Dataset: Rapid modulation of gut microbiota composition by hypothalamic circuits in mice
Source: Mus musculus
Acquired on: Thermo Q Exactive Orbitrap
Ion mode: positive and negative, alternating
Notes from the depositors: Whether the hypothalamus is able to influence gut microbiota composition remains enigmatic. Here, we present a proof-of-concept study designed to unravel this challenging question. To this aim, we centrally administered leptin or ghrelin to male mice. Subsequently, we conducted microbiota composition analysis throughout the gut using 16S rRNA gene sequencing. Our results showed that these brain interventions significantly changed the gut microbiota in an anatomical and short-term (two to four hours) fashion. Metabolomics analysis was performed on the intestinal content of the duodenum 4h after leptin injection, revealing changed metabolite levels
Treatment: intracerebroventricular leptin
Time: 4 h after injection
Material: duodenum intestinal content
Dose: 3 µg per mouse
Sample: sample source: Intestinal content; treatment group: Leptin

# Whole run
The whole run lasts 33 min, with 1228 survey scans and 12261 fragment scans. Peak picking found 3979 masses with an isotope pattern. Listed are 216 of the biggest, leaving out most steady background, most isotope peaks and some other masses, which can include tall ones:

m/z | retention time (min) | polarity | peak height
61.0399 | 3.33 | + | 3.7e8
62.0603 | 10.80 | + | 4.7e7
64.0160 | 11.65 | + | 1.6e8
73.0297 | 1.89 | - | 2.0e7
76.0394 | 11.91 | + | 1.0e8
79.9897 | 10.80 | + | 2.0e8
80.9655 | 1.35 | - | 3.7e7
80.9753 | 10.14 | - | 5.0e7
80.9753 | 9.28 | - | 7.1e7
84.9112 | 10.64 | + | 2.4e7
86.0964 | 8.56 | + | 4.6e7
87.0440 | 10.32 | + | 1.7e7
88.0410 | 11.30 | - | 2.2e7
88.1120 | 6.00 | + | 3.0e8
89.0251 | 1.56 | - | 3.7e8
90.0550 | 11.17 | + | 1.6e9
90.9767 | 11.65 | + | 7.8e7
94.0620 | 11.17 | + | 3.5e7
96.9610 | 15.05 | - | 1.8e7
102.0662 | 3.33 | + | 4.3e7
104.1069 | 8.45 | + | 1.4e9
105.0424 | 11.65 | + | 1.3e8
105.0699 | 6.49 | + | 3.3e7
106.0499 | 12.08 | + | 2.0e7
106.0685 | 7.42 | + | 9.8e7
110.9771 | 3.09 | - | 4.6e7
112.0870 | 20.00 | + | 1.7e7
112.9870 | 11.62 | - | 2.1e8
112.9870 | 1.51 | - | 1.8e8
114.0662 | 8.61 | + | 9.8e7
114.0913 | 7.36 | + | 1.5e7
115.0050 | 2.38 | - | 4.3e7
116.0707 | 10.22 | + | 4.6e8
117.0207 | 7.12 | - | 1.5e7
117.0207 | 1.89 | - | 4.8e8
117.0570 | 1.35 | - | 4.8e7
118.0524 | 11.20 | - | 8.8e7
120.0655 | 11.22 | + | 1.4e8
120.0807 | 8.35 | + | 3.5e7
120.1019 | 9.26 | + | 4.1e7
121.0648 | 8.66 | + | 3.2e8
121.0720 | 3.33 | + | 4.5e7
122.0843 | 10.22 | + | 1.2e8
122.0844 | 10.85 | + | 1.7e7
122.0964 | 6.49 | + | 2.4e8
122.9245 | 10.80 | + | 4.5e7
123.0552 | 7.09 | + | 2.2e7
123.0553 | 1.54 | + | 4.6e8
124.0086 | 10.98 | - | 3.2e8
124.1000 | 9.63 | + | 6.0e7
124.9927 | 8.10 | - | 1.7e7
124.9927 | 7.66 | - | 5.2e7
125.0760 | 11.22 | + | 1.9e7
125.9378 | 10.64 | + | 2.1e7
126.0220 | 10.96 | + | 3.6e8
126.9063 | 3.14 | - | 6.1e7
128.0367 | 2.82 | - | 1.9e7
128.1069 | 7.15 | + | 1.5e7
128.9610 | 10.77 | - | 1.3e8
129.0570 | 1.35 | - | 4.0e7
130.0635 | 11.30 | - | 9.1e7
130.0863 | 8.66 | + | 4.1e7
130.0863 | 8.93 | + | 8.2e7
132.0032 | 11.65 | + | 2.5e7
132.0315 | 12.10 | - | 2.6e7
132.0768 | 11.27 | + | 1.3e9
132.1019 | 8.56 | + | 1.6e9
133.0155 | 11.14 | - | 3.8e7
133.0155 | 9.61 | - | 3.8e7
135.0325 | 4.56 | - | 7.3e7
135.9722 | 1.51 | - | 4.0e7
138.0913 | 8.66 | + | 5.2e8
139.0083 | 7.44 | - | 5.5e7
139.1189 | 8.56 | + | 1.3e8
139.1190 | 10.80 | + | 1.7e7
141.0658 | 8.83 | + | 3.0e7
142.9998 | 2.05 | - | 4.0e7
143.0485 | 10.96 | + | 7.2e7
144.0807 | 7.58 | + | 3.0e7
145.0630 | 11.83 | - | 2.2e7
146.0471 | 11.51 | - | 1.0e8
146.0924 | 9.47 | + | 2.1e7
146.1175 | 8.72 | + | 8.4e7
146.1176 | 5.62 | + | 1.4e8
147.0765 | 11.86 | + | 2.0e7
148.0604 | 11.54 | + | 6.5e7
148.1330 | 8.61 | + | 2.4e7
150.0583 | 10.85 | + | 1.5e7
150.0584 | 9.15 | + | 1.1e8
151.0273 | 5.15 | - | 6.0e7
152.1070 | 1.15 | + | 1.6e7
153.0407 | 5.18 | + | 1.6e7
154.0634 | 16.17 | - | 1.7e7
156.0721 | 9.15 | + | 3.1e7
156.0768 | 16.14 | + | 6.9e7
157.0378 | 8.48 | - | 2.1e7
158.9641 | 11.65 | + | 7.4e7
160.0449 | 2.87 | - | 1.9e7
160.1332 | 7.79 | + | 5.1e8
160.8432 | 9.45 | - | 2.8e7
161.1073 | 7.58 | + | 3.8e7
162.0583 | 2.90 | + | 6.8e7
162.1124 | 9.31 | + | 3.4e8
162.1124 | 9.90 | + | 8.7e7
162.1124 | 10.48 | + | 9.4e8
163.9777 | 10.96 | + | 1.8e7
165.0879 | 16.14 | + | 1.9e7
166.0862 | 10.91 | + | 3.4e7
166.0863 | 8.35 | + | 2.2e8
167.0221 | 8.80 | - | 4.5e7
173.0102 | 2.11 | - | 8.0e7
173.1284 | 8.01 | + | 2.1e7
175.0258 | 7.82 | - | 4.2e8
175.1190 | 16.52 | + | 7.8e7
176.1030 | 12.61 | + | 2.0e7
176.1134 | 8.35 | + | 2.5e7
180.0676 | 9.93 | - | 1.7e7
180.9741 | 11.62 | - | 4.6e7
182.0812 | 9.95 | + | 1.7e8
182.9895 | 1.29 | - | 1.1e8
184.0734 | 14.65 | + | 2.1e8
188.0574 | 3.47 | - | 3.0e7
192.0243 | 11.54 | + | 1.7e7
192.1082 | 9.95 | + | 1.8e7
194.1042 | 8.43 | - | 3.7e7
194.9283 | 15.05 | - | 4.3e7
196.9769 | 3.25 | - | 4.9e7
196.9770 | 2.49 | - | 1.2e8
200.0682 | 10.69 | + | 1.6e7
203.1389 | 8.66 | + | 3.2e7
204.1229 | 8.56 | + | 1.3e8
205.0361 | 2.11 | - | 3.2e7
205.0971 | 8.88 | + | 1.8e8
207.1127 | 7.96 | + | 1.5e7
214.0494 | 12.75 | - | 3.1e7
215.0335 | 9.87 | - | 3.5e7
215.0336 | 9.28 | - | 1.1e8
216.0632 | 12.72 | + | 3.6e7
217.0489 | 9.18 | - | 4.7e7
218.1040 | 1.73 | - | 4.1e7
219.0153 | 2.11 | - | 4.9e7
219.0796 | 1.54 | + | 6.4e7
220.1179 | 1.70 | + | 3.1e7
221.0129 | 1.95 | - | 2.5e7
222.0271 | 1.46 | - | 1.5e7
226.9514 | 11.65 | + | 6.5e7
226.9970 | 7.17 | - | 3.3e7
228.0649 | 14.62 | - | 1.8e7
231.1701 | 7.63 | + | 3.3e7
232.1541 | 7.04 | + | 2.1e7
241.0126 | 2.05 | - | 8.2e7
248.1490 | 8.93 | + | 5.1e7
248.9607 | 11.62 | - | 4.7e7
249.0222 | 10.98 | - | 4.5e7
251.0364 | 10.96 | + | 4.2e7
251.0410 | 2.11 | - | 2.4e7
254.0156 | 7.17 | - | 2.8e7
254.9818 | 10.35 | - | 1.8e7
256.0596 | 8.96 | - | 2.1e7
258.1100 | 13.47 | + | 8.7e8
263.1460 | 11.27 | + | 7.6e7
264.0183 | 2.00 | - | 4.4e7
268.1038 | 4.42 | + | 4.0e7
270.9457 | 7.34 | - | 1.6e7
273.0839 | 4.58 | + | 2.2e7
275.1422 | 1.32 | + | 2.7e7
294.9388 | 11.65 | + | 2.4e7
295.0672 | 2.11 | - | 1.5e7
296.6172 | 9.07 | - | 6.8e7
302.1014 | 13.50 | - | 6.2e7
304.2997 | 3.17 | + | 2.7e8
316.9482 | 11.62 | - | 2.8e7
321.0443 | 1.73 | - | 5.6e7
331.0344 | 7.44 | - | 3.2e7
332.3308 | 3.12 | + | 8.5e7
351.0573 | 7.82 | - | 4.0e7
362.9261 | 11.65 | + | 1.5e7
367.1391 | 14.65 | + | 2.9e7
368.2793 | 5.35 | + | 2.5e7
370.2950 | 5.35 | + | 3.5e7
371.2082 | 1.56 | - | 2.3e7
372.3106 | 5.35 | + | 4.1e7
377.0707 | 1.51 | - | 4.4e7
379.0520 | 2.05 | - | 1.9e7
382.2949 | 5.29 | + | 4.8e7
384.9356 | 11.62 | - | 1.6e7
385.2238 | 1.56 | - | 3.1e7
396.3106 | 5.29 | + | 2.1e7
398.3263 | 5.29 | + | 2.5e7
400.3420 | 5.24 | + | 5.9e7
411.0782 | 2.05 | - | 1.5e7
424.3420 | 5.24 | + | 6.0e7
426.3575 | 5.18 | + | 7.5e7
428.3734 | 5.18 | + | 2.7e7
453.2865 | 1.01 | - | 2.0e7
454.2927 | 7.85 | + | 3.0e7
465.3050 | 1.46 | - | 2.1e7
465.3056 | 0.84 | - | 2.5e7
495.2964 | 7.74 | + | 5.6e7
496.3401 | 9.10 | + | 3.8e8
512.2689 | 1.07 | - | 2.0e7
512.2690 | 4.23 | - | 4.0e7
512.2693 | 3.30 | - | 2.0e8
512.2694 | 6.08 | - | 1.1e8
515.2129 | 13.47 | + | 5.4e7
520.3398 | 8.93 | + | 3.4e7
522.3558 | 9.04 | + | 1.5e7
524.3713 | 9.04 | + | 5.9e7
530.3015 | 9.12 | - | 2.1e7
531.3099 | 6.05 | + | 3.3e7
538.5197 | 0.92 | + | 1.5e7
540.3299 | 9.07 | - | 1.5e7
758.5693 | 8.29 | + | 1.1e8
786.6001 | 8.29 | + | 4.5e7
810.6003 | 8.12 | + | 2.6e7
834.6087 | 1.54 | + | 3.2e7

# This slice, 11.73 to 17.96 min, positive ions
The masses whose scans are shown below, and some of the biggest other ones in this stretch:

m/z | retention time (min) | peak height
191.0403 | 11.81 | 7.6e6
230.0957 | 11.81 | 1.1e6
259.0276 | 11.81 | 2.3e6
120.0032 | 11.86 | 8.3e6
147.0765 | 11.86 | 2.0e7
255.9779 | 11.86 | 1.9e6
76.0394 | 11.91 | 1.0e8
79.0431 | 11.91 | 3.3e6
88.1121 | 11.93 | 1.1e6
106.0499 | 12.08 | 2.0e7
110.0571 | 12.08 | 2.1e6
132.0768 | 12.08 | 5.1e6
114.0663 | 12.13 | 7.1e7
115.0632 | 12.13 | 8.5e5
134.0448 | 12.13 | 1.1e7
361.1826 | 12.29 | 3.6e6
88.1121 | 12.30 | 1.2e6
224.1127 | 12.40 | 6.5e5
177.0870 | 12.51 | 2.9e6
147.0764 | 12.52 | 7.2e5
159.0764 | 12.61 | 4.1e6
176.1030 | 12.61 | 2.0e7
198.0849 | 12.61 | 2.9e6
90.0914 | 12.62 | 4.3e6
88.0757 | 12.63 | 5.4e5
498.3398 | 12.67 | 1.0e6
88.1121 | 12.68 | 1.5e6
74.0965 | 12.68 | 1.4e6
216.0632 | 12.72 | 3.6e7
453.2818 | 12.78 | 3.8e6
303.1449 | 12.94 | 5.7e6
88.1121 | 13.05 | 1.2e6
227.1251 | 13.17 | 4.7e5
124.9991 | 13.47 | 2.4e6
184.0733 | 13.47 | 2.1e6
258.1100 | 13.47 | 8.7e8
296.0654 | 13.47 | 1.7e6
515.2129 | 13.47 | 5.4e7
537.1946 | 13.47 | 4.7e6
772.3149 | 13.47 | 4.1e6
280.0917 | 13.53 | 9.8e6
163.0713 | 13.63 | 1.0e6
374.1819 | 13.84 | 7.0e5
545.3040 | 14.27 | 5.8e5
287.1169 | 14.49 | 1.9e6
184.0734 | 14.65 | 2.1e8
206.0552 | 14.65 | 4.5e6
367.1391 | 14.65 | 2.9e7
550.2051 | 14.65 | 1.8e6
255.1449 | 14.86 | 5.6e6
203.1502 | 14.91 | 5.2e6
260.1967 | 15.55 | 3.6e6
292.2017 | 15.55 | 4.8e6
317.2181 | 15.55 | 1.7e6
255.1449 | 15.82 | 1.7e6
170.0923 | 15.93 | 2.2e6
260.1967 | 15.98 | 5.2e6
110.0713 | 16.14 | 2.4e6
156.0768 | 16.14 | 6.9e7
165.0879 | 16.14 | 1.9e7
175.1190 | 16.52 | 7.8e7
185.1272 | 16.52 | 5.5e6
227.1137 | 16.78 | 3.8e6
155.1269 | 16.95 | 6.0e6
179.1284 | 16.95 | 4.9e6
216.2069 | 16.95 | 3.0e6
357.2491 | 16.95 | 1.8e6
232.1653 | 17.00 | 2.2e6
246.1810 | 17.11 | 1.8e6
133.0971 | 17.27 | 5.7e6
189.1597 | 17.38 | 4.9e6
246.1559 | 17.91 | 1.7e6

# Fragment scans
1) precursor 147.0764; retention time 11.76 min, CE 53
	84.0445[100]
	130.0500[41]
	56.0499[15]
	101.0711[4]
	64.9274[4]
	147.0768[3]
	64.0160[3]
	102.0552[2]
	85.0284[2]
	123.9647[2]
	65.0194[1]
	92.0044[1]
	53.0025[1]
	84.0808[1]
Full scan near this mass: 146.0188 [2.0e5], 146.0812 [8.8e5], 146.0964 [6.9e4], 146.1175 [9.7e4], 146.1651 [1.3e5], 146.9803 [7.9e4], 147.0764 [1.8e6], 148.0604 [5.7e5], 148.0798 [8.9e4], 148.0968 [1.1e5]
Putatively Glutamine (C5H10N2O3, [M+H]+): N=C(O)CCC(N)C(=O)O. Compound class: Carboxylic acids and derivatives.
Peaks:
  147.0768 C5H11N2O3+ (precursor)
  130.0500 C5H8NO3+ (loss of NH3)
  102.0552 C4H8NO2+ (loss of CH3NO)
  101.0711 C4H9N2O+ (loss of CH2O2)
  85.0284 C4H5O2+ (loss of CH6N2O)
  84.0445 C4H6NO+ (loss of CH5NO2)
  56.0499 C3H6N+ (loss of C2H5NO3)

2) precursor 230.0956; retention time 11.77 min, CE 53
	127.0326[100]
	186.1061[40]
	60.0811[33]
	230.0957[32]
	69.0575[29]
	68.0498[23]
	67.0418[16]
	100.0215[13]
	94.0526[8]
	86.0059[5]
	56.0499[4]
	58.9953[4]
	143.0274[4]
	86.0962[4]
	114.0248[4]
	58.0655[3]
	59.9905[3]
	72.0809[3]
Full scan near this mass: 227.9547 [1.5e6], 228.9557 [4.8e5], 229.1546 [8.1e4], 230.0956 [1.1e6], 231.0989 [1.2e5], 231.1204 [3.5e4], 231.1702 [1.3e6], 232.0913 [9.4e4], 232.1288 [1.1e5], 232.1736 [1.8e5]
Level 2: Ergothioneine | C9H16N3O2S | [M]+ | C[N+](C)(C)C(Cc1c[nH]c(=S)[nH]1)C(=O)O Regioisomers cannot be ruled out by MS2. Compound class: Organic acids and derivatives / Carboxylic acids and derivatives.
Peaks:
  230.0957 C9H16N3O2S+ (precursor)
  186.1061 C8H16N3S+ (loss of CO2)
  143.0274 C5H7N2OS+ (loss of C4H9NO)
  127.0326 C5H7N2S+
  100.0215 C4H6NS+
  86.0059 C3H4NS+
  68.0498 C4H6N+
  60.0811 C3H10N+ protonated trimethylamine
  59.9905 CH2NS+
  58.9953 C2H3S+
  58.0655 C3H8N+
  56.0499 C3H6N+

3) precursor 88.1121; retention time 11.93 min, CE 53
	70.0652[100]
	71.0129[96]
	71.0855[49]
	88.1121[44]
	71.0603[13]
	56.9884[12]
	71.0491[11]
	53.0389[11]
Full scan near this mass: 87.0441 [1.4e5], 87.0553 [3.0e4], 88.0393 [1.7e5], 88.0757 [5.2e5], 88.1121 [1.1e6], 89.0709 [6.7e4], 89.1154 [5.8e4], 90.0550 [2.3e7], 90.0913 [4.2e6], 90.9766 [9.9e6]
The ion is C5H14N+.

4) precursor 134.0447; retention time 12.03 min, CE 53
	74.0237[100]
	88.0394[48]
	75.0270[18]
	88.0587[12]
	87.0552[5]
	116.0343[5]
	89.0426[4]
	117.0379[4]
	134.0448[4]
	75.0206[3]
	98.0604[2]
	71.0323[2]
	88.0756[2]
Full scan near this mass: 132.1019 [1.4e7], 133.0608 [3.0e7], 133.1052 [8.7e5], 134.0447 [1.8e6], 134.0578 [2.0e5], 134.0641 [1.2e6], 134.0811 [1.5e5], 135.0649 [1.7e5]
C4H7NO4, seen as [M+H]+; assigned to Aspartic acid, NC(CC(=O)O)C(=O)O. Likely class: Carboxylic acids and derivatives.
Structure candidates for C4H7NO4 [M+H]+, most likely first:
  Aspartic acid, NC(CC(=O)O)C(=O)O (1.00)
  other (0.00)
Peaks:
  134.0448 C4H8NO4+ (precursor)
  116.0343 C4H6NO3+ (loss of H2O)
  88.0394 C3H6NO2+ (loss of CH2O2)
  74.0237 C2H4NO2+ (loss of C2H4O2)

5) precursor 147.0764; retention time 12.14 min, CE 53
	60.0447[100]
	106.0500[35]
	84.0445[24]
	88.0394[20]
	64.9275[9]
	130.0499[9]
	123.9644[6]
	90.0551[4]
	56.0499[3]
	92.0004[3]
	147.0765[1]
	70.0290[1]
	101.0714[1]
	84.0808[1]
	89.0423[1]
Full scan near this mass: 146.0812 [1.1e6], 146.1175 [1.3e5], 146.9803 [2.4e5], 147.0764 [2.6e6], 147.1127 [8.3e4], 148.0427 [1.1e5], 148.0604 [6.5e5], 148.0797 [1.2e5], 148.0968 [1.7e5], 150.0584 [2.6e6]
The ion is C5H11N2O3+. Likely class: Carboxylic acids and derivatives.
Peaks:
  147.0765 C5H11N2O3+ (precursor)
  130.0499 C5H8NO3+ (loss of NH3)
  106.0500 C3H8NO3+ (loss of C2H3N)
  88.0394 C3H6NO2+ (loss of C2H5NO)
  84.0445 C4H6NO+ (loss of CH5NO2)
  60.0447 C2H6NO+ (loss of C3H5NO2)

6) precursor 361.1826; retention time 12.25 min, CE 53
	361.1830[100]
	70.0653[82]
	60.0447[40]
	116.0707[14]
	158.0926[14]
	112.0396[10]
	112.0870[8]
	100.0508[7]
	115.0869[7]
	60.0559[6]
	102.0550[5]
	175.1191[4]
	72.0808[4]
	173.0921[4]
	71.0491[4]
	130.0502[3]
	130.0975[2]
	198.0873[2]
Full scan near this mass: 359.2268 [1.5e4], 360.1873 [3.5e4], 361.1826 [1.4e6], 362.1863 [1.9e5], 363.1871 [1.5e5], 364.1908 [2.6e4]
Ion C13H25N6O6+, likely [M+H]+ of C13H24N6O6; structure open. Likely class: Polypeptides.
Peaks:
  361.1830 C13H25N6O6+ (precursor)
  175.1191 C6H15N4O2+
  173.0921 C7H13N2O3+
  158.0926 C6H12N3O2+
  116.0707 C5H10NO2+
  115.0869 C5H11N2O+
  112.0870 C5H10N3+
  112.0396 C5H6NO2+
  102.0550 C4H8NO2+
  100.0508 C3H6N3O+
  72.0808 C4H10N+
  71.0491 C4H7O+
  70.0653 C4H8N+
  60.0447 C2H6NO+

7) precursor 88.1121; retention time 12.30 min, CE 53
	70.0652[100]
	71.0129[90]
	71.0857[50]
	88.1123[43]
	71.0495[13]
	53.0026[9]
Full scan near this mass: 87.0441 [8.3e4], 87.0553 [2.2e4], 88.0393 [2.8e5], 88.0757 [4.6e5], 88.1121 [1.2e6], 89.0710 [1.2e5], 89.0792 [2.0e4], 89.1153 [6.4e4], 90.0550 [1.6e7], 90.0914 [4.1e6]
The ion is C5H14N+.

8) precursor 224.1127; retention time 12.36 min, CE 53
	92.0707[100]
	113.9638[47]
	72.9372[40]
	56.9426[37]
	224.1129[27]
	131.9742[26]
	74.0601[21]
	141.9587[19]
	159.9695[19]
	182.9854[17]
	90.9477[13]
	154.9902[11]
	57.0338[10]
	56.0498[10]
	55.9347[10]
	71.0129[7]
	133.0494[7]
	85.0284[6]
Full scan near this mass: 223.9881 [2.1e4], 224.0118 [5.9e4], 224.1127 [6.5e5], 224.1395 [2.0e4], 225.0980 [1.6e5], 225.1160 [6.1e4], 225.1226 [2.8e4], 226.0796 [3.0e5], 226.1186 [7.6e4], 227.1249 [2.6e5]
Ion formula probably C8H18NO6+. The call may need more than this one scan. Some main peaks are unassigned, so the spectrum may be mixed.

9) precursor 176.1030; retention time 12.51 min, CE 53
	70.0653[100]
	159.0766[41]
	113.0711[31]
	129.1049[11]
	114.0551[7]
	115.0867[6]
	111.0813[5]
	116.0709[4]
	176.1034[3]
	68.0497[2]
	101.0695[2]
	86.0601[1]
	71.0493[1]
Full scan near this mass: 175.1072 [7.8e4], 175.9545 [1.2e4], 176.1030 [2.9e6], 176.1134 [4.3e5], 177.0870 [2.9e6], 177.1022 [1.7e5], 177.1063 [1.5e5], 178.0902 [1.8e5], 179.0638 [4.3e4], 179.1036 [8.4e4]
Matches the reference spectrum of Citrulline. Formula C6H13N3O3, ion [M+H]+, structure NC(=O)NCCCC(N)C(=O)O. Compound class: Carboxylic acids and derivatives.
Peaks:
  176.1034 C6H14N3O3+ (precursor)
  159.0766 C6H11N2O3+ (loss of NH3)
  116.0709 C5H10NO2+ (loss of CH4N2O)
  115.0867 C5H11N2O+ (loss of CH3NO2)
  114.0551 C5H8NO2+ (loss of CH6N2O)
  113.0711 C5H9N2O+ (loss of CH5NO2)
  70.0653 C4H8N+

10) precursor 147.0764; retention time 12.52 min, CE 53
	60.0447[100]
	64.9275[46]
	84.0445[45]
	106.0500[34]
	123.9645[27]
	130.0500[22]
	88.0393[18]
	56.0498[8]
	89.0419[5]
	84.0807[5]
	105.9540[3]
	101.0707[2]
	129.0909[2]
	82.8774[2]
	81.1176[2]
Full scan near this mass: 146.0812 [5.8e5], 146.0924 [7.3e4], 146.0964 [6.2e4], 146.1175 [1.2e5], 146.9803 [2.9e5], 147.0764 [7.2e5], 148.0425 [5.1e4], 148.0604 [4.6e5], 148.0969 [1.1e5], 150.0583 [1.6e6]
The ion is C5H11N2O3+. Likely class: Carboxylic acids and derivatives.
Peaks:
  130.0500 C5H8NO3+ (loss of NH3)
  106.0500 C3H8NO3+ (loss of C2H3N)
  88.0393 C3H6NO2+ (loss of C2H5NO)
  84.0445 C4H6NO+ (loss of CH5NO2)
  60.0447 C2H6NO+ (loss of C3H5NO2)
  56.0498 C3H6N+ (loss of C2H5NO3)

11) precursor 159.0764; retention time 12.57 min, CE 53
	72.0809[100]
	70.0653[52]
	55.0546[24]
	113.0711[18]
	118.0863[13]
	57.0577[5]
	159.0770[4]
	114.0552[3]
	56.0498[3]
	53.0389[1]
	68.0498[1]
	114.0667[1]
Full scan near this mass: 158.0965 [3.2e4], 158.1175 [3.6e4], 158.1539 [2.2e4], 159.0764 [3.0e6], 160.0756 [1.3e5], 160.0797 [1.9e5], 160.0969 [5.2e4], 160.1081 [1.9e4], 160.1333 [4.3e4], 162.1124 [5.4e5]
Elutes with scan 9, and together they fit one molecule, C6H13N3O3, as [M+H]+ there and [M+H-NH3]+ here. The ion is then C6H11N2O3+.
Peaks:
  159.0770 C6H11N2O3+ (precursor)
  113.0711 C5H9N2O+ (loss of CH2O2)
  72.0809 C4H10N+ (loss of C2HNO3)
  70.0653 C4H8N+ (loss of C2H3NO3)
  55.0546 C4H7+

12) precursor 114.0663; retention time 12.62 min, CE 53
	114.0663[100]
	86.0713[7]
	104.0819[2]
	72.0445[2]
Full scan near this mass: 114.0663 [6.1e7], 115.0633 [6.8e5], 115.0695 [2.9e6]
[M+H]+ of C4H7N3O, probably Creatinine, CN1CC(=O)NC1=N.
Structure candidates, most likely first:
  Creatinine, CN1CC(=O)NC1=N as [M+H]+ (0.71)
  Creatine, CN(CC(=O)O)C(=N)N as [M+H-H2O]+ (0.05)
  other (0.24)
Peaks:
  114.0663 C4H8N3O+ (precursor)
  86.0713 C3H8N3+ (loss of CO)
  72.0445 C3H6NO+ (loss of CH2N2)

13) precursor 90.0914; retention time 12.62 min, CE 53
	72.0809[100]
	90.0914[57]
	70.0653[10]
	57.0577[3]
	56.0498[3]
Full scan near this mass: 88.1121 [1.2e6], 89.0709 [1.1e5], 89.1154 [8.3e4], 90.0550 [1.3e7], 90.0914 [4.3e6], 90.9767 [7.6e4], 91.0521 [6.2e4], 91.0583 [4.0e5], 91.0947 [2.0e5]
[M+H]+ of C4H11NO, probably Dimethylethanolamine, CN(C)CCO. Likely class: Organonitrogen compounds. The spectrum may be mixed.
Structure candidates for C4H11NO [M+H]+, most likely first:
  Dimethylethanolamine, CN(C)CCO (0.77)
  other (0.23)
Peaks:
  90.0914 C4H12NO+ (precursor)
  72.0809 C4H10N+ (loss of H2O)

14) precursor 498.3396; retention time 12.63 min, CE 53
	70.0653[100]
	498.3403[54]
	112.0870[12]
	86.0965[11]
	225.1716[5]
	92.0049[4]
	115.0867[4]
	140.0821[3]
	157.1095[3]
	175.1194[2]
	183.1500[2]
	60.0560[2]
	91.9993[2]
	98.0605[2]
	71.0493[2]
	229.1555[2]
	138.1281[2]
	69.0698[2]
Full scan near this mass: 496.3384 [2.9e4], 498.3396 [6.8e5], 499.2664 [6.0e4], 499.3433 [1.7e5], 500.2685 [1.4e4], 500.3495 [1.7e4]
Ion formula probably C23H44N7O5+.
Peaks:
  498.3403 C23H44N7O5+ (precursor)
  225.1716 C11H21N4O+
  112.0870 C5H10N3+
  86.0965 C5H12N+
  70.0653 C4H8N+

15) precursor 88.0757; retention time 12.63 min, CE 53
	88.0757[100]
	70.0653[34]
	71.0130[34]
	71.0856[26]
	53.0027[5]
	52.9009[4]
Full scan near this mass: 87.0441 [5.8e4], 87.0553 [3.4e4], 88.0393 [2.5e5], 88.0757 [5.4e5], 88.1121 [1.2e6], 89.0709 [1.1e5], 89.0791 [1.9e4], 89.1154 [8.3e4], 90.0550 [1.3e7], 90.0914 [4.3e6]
Ion C4H10NO+, likely [M+H]+ of C4H9NO; structure open. The spectrum may be mixed.

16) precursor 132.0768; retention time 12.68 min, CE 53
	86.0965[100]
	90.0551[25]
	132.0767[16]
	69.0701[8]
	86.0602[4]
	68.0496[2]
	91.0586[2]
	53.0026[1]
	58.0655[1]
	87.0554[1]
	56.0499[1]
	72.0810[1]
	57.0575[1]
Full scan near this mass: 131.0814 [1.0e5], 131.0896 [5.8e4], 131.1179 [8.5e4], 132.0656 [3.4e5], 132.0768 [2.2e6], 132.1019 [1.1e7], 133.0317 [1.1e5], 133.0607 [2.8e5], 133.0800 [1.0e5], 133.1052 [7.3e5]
The ion is C4H10N3O2+. Some main peaks are unassigned, so the spectrum may be mixed. The spectrum may be mixed.

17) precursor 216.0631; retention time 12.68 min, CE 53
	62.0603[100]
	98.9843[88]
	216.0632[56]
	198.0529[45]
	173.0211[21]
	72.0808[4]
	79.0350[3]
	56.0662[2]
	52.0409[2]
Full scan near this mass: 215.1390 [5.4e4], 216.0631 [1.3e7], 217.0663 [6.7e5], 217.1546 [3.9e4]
[M+H]+ of C5H14NO6P, probably glycerol-3-phosphoethanolamine, NCCOP(=O)(O)OCC(O)CO. Likely class: Glycerophospholipids.
Structure candidates for C5H14NO6P [M+H]+, most likely first:
  glycerol-3-phosphoethanolamine, NCCOP(=O)(O)OCC(O)CO (0.87)
  other (0.13)
Peaks:
  216.0632 C5H15NO6P+ (precursor)
  198.0529 C5H13NO5P+ (loss of H2O)
  173.0211 C3H10O6P+ (loss of C2H5N)
  98.9843 H4O4P+
  62.0603 C2H8NO+

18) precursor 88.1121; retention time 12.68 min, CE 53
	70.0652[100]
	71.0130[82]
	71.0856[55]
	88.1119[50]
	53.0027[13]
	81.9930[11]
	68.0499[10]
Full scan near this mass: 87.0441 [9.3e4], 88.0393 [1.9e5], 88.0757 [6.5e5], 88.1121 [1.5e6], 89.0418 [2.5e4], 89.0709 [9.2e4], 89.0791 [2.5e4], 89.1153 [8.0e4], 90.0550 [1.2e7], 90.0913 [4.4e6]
The ion is C5H14N+.

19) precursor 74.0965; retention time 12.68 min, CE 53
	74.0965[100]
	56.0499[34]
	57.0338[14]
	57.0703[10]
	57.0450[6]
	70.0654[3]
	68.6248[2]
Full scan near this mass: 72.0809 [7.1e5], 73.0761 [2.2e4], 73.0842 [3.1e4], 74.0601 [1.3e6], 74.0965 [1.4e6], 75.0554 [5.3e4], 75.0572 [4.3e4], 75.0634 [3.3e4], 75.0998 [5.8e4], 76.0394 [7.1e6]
Ion formula probably C4H12N+.

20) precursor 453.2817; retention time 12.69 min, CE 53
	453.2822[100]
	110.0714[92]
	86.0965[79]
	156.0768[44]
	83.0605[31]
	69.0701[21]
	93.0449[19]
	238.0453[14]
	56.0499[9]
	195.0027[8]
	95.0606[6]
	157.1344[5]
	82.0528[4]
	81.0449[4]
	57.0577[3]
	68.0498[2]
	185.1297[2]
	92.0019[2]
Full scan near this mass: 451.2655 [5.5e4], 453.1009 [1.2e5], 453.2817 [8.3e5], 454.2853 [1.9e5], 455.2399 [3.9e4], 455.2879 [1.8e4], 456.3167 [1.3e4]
The ion is C21H37N6O5+. Likely class: Polypeptides.
Peaks:
  453.2822 C21H37N6O5+ (precursor)
  238.0453 C9H8N3O5+
  157.1344 C8H17N2O+
  156.0768 C6H10N3O2+
  110.0714 C5H8N3+
  95.0606 C5H7N2+
  93.0449 C5H5N2+
  86.0965 C5H12N+
  83.0605 C4H7N2+
  81.0449 C4H5N2+
  69.0701 C5H9+
  56.0499 C3H6N+

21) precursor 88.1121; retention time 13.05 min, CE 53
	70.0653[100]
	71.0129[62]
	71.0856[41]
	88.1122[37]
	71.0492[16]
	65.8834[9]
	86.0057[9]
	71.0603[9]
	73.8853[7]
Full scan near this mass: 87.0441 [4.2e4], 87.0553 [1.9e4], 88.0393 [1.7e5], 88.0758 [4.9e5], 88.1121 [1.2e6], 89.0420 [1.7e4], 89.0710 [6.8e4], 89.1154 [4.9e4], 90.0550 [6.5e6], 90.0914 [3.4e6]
The ion is C5H14N+.

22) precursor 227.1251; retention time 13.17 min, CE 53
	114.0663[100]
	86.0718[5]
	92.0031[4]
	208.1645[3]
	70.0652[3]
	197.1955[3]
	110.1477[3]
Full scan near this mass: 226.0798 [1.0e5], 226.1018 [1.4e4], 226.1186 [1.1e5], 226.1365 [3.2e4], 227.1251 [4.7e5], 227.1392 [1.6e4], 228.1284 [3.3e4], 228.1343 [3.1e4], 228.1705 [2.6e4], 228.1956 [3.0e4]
The ion is C8H15N6O2+.
Peaks:
  114.0663 C4H8N3O+
  86.0718 C3H8N3+

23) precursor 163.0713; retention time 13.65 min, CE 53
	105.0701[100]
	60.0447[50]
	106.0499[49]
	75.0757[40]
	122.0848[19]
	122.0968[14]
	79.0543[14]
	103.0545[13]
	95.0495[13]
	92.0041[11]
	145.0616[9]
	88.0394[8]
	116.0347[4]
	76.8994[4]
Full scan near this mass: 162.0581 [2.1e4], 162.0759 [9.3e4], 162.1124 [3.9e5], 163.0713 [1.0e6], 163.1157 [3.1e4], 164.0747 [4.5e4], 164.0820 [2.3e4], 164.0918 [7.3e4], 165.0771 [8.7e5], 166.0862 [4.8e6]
The ion is C5H11N2O4+. Some main peaks are unassigned, so the spectrum may be mixed.

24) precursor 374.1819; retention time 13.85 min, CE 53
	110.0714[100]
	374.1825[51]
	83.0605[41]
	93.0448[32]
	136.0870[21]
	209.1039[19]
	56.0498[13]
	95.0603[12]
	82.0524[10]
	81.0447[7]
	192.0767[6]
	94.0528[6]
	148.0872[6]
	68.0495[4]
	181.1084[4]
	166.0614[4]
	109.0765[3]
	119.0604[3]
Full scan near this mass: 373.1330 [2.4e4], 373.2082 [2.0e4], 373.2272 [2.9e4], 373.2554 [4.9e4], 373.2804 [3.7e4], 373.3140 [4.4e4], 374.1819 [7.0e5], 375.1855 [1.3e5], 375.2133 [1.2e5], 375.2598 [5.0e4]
Tentatively CC(N)C(=O)NC(Cc1cnc[nH]1)C(=O)NC(Cc1ccccc1)C(=O)O or a related isomer (C18H23N5O4, [M+H]+).
Peaks:
  374.1825 C18H24N5O4+ (precursor)
  209.1039 C9H13N4O2+
  192.0767 C9H10N3O2+
  148.0872 C8H10N3+
  136.0870 C7H10N3+
  110.0714 C5H8N3+
  95.0603 C5H7N2+
  93.0448 C5H5N2+
  83.0605 C4H7N2+
  81.0447 C4H5N2+
  56.0498 C3H6N+

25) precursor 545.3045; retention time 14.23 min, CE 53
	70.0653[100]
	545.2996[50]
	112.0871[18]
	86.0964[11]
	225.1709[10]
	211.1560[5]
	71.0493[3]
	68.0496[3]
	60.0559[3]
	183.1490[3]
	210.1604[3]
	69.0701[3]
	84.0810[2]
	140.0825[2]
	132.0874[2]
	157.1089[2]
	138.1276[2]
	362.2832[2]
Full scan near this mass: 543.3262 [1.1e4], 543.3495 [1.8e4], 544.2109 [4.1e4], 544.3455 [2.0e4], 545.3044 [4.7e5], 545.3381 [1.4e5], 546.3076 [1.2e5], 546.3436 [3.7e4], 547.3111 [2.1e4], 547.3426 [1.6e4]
Formula candidates: C22H51N4O5P2S+, score 0.17. By mass alone: 112.0871 C5H10N3+, 86.0964 C5H12N+, 70.0653 C4H8N+.

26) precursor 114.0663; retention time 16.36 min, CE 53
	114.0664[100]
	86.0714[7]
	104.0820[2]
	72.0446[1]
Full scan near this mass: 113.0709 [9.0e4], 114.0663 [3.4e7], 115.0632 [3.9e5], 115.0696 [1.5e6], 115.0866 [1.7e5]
[M+H]+ of C4H7N3O, probably Creatinine, CN1CC(=O)NC1=N.
Structure candidates, most likely first:
  Creatinine, CN1CC(=O)NC1=N as [M+H]+ (0.71)
  Creatine, CN(CC(=O)O)C(=N)N as [M+H-H2O]+ (0.05)
  other (0.24)
Peaks:
  114.0664 C4H8N3O+ (precursor)
  86.0714 C3H8N3+ (loss of CO)
  72.0446 C3H6NO+ (loss of CH2N2)

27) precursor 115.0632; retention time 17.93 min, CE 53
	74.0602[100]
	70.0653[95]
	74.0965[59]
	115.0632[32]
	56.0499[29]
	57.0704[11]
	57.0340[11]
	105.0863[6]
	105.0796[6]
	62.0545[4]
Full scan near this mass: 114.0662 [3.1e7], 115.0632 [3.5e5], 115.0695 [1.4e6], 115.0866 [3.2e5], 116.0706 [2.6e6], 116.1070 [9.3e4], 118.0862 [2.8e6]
By mass alone: 74.0602 C3H8NO+, 70.0653 C4H8N+, 57.0704 C4H9+, 57.0340 C3H5O+, 56.0499 C3H6N+. The spectrum may be mixed.

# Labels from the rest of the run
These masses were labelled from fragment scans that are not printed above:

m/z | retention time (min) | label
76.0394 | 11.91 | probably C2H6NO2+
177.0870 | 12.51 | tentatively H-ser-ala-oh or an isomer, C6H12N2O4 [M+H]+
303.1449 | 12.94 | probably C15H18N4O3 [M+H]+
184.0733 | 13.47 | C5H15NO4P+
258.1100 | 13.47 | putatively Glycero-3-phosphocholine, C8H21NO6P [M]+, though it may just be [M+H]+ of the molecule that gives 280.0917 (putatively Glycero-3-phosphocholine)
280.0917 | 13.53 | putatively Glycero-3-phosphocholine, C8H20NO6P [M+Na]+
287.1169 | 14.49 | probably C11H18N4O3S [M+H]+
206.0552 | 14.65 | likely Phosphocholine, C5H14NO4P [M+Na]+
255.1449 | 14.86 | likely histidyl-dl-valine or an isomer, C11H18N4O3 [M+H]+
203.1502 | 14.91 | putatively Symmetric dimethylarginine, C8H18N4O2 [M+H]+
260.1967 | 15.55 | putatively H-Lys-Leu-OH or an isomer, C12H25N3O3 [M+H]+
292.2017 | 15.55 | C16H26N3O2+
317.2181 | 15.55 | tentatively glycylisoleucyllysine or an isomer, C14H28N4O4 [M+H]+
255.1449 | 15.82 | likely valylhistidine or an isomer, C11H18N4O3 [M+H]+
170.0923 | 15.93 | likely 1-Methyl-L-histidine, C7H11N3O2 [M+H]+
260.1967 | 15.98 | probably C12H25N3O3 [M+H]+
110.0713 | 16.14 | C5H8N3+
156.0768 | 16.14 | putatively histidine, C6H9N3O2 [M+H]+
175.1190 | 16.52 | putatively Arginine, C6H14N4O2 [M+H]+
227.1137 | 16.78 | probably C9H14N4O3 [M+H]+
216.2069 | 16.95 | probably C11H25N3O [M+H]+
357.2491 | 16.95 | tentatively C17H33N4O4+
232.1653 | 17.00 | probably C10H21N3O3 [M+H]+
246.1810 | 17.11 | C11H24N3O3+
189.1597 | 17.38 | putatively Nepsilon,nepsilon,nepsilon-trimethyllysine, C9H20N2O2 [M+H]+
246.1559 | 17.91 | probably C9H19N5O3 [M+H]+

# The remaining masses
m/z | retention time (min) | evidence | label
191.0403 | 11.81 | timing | probably [M+2Na-H]+ of the molecule that gives 147.0765 (putatively Glutamine)
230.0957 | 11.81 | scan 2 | putatively Ergothioneine, C9H16N3O2S [M]+
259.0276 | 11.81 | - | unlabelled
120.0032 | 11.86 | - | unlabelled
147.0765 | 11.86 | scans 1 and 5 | putatively Glutamine, C5H10N2O3 [M+H]+
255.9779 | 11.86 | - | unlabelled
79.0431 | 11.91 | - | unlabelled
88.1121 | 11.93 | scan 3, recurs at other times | probably C5H14N+ (perhaps background, or a peak's tail)
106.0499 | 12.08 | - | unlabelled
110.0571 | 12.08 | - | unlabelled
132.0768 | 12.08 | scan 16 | probably C4H10N3O2+ (the spectrum may be mixed)
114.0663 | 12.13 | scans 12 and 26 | likely Creatinine, C4H7N3O [M+H]+
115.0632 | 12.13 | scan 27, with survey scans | probably an isotope peak of 114.0663
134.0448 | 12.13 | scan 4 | Aspartic acid, C4H7NO4 [M+H]+
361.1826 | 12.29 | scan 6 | probably C13H24N6O6 [M+H]+
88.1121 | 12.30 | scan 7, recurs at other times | probably C5H14N+ (perhaps background, or a peak's tail)
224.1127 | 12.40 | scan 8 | tentatively C8H18NO6+ (the spectrum may be mixed)
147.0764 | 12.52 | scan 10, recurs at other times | C5H11N2O3+ (perhaps background, or a peak's tail)
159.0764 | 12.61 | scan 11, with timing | probably [M+H-NH3]+ of the molecule that gives 176.1030 (putatively Citrulline)
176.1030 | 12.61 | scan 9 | putatively Citrulline, C6H13N3O3 [M+H]+
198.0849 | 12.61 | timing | probably [M+Na]+ of the molecule that gives 176.1030 (putatively Citrulline)
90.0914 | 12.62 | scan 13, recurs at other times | likely Dimethylethanolamine, C4H11NO [M+H]+ (the spectrum may be mixed) (perhaps background, or a peak's tail)
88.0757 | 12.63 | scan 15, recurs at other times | probably C4H9NO [M+H]+ (the spectrum may be mixed) (perhaps background, or a peak's tail)
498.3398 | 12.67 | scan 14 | tentatively C23H44N7O5+
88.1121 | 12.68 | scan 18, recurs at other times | probably C5H14N+ (perhaps background, or a peak's tail)
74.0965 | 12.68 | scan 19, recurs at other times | tentatively C4H12N+ (perhaps background, or a peak's tail)
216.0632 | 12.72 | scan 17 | likely glycerol-3-phosphoethanolamine, C5H14NO6P [M+H]+
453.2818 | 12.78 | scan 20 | C21H37N6O5+
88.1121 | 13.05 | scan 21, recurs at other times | probably C5H14N+ (perhaps background, or a peak's tail)
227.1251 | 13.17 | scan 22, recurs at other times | C8H15N6O2+ (perhaps background, or a peak's tail)
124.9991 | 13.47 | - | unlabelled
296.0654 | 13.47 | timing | probably [M+K]+ of the molecule that gives 280.0917 (putatively Glycero-3-phosphocholine)
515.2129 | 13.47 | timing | probably [2M+H]+ of the molecule that gives 280.0917 (putatively Glycero-3-phosphocholine)
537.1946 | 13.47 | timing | probably [2M+Na]+ of the molecule that gives 280.0917 (putatively Glycero-3-phosphocholine)
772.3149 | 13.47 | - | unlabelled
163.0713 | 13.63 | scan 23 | probably C5H11N2O4+ (the spectrum may be mixed)
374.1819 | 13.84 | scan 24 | tentatively CC(N)C(=O)NC(Cc1cnc[nH]1)C(=O)NC(Cc1ccccc1)C(=O)O or an isomer, C18H23N5O4 [M+H]+
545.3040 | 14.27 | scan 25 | unlabelled
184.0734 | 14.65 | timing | probably [M+H]+ of the molecule that gives 206.0552 (likely Phosphocholine)
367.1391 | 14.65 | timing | probably [2M+H]+ of the molecule that gives 206.0552 (likely Phosphocholine)
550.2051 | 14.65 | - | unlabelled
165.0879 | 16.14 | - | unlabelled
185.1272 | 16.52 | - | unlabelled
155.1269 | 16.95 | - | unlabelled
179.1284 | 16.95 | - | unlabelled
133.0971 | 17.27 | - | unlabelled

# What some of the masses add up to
- At 11.86 min, 2 masses probably come from one molecule, putatively Glutamine (C5H10N2O3): 147.0765 [M+H]+ and 191.0403 [M+2Na-H]+.
- At 12.61 min, 3 masses probably come from one molecule, putatively Citrulline (C6H13N3O3): 176.1030 [M+H]+, 198.0849 [M+Na]+ and 159.0764 [M+H-NH3]+.
- At 13.53 min, 4 masses probably come from one molecule, putatively Glycero-3-phosphocholine (C8H20NO6P): 280.0917 [M+Na]+, 296.0654 [M+K]+, 515.2129 [2M+H]+ and 537.1946 [2M+Na]+.
- At 14.65 min, 3 masses probably come from one molecule, likely Phosphocholine (C5H14NO4P): 206.0552 [M+Na]+, 184.0734 [M+H]+ and 367.1391 [2M+H]+.